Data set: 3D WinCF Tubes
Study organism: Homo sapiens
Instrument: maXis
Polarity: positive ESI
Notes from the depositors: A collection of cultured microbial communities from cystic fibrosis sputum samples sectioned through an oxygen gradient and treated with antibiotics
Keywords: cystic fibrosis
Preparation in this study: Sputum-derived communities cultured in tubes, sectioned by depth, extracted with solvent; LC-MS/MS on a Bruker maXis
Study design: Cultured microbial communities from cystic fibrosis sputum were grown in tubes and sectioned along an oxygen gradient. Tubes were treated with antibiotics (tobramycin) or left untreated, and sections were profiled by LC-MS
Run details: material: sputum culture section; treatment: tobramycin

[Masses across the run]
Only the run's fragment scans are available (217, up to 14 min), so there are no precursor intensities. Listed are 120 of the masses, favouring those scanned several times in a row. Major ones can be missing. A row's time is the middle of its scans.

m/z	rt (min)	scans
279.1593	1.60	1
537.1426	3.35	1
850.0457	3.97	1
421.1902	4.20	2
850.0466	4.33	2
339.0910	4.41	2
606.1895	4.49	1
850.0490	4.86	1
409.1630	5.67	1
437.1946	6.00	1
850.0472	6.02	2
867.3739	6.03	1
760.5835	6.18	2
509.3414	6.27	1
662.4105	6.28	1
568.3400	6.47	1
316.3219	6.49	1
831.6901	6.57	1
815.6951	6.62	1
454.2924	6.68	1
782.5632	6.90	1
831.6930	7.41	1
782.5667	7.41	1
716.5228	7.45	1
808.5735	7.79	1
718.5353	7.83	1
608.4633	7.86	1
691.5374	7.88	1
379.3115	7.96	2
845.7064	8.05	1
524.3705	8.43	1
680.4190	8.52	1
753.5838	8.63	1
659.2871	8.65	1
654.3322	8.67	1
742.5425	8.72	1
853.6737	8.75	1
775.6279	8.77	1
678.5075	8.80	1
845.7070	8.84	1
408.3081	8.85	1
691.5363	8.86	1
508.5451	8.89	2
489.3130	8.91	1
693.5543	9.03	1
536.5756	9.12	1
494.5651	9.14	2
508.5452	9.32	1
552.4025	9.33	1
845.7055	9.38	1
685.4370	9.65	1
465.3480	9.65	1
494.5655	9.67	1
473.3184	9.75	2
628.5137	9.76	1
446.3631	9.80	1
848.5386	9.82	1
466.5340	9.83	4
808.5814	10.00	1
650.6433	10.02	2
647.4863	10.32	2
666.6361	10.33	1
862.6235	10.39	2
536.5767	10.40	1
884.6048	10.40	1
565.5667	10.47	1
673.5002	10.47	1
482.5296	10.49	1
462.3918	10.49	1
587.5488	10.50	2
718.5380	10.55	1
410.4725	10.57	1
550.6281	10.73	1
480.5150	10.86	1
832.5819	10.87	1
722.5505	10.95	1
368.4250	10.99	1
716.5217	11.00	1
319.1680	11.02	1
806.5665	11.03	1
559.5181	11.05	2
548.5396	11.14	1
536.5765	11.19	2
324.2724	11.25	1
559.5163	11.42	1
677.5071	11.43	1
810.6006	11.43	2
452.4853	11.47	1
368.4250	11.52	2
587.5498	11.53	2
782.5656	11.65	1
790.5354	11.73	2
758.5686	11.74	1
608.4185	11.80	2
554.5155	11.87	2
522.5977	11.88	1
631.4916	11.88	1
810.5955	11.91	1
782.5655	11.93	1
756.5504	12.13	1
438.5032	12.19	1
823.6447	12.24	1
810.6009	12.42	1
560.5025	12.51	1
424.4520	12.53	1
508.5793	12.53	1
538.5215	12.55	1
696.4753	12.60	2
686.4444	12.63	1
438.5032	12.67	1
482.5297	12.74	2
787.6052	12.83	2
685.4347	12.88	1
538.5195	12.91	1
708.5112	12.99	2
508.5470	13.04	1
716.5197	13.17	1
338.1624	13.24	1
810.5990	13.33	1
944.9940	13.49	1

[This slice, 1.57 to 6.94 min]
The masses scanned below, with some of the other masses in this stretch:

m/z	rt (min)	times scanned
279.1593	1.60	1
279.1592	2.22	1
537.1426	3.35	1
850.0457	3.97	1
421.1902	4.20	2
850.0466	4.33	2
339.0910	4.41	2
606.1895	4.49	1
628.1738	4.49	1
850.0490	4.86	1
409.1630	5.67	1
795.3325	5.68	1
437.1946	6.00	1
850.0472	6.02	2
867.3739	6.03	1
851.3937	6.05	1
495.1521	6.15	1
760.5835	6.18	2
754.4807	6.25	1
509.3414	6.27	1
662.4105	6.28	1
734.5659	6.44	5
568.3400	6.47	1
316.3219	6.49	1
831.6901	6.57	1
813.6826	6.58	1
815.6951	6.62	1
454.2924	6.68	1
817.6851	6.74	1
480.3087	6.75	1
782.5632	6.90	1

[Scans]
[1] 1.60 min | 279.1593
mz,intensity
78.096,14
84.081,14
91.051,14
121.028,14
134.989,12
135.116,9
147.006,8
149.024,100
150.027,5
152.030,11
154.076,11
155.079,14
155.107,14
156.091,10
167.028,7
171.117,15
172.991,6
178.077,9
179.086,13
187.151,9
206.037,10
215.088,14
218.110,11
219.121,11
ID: Small ions: 171.117 C13H15+, 84.081 C5H10N+. Formula: undetermined. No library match.

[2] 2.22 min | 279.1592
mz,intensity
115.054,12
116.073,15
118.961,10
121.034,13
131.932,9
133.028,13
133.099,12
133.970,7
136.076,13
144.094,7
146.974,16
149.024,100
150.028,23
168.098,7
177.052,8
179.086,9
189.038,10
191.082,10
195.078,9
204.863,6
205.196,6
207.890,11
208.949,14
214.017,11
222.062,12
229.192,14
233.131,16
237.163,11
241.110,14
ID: C16H23O4+; most likely C16H22O4 as [M+H]+. No structure assigned. Much of the strong signal is not assigned to this ion.

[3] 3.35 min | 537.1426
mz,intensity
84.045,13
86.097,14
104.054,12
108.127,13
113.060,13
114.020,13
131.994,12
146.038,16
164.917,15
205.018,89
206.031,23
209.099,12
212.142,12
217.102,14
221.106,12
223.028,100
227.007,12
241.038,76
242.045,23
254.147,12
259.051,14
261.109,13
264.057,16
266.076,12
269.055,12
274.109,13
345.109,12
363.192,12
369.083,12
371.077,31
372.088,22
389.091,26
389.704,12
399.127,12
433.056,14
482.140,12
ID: Small ions: 113.060 C6H9O2+, 86.097 C5H12N+, 84.045 C4H6NO+. Formula: undetermined. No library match.

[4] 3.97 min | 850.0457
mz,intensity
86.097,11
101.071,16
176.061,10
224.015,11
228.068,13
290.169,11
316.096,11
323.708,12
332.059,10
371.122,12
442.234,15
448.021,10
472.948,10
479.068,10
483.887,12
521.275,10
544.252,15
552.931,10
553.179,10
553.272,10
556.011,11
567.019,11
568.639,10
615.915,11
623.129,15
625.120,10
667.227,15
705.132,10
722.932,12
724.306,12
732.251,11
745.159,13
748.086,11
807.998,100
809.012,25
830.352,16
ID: Neutral losses: C3H6 to 807.998. Small ions: 101.071 C4H9N2O+, 86.097 C5H12N+. Formula: undetermined. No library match.

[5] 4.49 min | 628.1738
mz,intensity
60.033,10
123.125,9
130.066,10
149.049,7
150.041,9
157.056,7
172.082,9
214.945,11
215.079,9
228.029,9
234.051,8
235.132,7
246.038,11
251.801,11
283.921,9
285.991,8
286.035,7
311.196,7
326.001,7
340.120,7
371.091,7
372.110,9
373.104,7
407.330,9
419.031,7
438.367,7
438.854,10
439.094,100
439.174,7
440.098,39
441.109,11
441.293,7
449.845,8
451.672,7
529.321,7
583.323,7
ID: Formula: undetermined. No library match.

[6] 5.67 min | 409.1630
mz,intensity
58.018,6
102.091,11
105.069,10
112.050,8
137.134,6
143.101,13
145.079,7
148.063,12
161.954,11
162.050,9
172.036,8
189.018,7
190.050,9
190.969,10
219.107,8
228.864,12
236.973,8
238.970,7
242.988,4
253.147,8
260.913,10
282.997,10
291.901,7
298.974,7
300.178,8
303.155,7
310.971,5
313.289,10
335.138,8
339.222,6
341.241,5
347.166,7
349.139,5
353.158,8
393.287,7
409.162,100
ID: Tentative composition C22H26NaO6+. A better scan would help confirm this.

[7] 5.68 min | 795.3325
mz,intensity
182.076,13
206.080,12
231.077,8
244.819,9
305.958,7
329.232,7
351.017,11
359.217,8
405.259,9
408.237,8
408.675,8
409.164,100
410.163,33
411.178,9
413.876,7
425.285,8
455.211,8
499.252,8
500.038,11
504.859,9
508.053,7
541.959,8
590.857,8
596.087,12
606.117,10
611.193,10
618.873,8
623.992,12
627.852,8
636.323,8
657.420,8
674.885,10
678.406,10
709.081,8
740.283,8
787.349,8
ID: C44H52NaO12+; most likely C22H26O6 as [2M+Na]+. No structure assigned. Another ion of the same compound would help confirm this. Estimated probability 0.71.
Annotated peaks:
- 231.077 C15H12NaO+
- 329.232 C18H33O5+
- 359.217 C20H32NaO4+
- 611.193 C35H31O10+

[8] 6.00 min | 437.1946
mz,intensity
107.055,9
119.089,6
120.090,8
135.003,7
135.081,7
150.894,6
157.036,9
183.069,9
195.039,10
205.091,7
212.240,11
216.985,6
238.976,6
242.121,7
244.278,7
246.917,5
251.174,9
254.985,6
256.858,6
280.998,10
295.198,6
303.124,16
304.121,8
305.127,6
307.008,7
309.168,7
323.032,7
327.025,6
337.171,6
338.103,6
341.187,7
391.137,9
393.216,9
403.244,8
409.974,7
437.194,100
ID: Tentative composition C24H30NaO6+. A better scan would help confirm this.

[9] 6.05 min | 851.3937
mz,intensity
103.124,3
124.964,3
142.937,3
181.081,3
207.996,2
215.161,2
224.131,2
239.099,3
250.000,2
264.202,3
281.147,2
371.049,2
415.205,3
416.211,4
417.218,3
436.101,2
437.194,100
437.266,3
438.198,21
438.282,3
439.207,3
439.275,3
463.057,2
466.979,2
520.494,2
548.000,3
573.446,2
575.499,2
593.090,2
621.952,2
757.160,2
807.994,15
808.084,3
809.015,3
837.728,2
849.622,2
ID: Tentative composition C48H60NaO12+. Estimated probability 0.79.

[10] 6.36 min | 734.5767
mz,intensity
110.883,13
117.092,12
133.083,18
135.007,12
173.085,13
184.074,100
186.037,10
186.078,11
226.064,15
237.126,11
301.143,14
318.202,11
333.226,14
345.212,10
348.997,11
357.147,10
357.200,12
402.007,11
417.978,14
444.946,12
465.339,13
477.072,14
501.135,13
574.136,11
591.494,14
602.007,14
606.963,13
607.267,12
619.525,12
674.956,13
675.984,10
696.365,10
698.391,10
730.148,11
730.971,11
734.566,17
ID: Ranked ion formulas (unconfirmed): C40H80NO10+, score 0.17. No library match.

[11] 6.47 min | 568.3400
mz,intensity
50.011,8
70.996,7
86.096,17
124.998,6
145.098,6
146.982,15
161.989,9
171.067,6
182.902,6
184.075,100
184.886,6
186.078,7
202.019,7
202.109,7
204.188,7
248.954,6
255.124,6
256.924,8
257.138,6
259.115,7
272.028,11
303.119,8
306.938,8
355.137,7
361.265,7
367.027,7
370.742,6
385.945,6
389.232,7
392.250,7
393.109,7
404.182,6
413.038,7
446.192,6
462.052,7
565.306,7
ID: Tentatively the lipid LPC 22:6 (C30H50NO7P, [M+H]+). Estimated probability 0.57.
Annotated peaks:
- 86.096 C5H12N+
- 146.982 C4H4O4P+
- 404.182 C18H31NO7P+

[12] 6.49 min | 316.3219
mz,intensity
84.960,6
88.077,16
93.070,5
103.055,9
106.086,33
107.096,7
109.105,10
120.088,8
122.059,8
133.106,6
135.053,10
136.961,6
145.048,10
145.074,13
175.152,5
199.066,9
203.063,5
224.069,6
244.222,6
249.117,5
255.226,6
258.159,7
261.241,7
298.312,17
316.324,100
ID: Neutral losses: H2O to 298.312. Small ions: 106.086 C4H12NO2+, 103.055 C8H7+, 93.070 C7H9+. Formula: undetermined. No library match.

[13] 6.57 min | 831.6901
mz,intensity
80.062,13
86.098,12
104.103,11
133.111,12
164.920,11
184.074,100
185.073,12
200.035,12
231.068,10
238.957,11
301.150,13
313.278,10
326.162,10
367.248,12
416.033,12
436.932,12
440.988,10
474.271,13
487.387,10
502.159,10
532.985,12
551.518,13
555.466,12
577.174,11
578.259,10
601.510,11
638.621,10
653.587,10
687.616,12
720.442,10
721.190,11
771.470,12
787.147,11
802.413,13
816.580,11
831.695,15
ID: Probably SM 42:0;O4, C47H97N2O8P, as [M+H-H2O]+. A better scan would help confirm this. Estimated probability 0.70.
Annotated peaks:
- 301.150 C10H26N2O6P+
- 487.387 C28H56O4P+
- 638.621 C44H80NO+
- 653.587 C44H77O3+
- 831.695 precursor

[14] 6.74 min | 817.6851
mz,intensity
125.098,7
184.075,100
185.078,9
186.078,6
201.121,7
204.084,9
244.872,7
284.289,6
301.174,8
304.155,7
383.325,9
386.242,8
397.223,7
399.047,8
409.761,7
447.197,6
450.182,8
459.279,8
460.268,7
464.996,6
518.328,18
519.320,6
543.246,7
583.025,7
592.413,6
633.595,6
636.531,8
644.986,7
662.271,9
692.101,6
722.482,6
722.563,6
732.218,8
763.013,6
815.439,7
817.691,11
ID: Tentative composition C46H94N2O7P+. A better scan would help confirm this. Estimated probability 0.71.
Annotated peaks:
- 201.121 C9H17N2O3+
- 304.155 C17H22NO4+
- 383.325 C22H43N2O3+
- 386.242 C20H37NO4P+
- 636.531 C35H75NO6P+

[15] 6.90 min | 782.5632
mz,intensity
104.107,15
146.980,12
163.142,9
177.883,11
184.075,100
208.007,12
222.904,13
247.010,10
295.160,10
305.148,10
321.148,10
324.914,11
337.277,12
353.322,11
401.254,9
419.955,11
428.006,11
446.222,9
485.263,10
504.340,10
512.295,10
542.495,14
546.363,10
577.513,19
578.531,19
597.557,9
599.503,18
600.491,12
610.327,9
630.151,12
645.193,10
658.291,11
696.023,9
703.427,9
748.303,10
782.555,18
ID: Tentatively the lipid PC 36:4 (C44H80NO8P, [M+H]+). A better scan would help confirm this. Estimated probability 0.60.
Annotated peaks:
- 104.107 C5H14NO+
- 305.148 C14H26O5P+
- 321.148 C21H21O3+
- 353.322 C26H41+
- 485.263 C25H42O7P+
- 504.340 C26H51NO6P+
- 578.531 C40H68NO+
- 597.557 C41H73O2+
- 599.503 C39H67O4+

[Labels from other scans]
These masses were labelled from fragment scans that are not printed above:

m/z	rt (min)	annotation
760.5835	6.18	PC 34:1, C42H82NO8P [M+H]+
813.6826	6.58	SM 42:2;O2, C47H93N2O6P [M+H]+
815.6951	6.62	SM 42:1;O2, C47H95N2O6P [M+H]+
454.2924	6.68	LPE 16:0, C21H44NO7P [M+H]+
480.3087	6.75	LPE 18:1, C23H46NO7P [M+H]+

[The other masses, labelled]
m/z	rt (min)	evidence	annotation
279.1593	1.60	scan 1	unlabelled
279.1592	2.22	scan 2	probably C16H22O4 [M+H]+ (the spectrum may be mixed)
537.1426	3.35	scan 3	unlabelled
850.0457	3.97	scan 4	unlabelled
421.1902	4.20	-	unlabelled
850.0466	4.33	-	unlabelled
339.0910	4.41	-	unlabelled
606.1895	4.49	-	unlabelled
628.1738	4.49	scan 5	unlabelled
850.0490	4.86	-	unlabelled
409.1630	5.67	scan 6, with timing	probably [M+Na]+ of the molecule that gives 795.3325 (C22H26O6)
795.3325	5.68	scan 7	probably C22H26O6 [2M+Na]+
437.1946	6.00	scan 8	tentatively C24H30NaO6+
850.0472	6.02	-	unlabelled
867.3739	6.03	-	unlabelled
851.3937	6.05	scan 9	tentatively C48H60NaO12+
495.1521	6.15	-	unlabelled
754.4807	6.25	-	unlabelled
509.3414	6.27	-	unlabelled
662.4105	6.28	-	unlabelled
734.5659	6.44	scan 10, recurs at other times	unlabelled (perhaps background, or a peak's tail)
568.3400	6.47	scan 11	tentatively LPC 22:6, C30H50NO7P [M+H]+
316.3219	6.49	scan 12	unlabelled
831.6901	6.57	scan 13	likely SM 42:0;O4, C47H97N2O8P [M+H-H2O]+
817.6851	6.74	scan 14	tentatively C46H94N2O7P+
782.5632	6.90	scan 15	tentatively PC 36:4, C44H80NO8P [M+H]+

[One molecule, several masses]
- At 5.68 min, 2 masses probably come from one molecule, C22H26O6: 795.3325 [2M+Na]+ and 409.1630 [M+Na]+.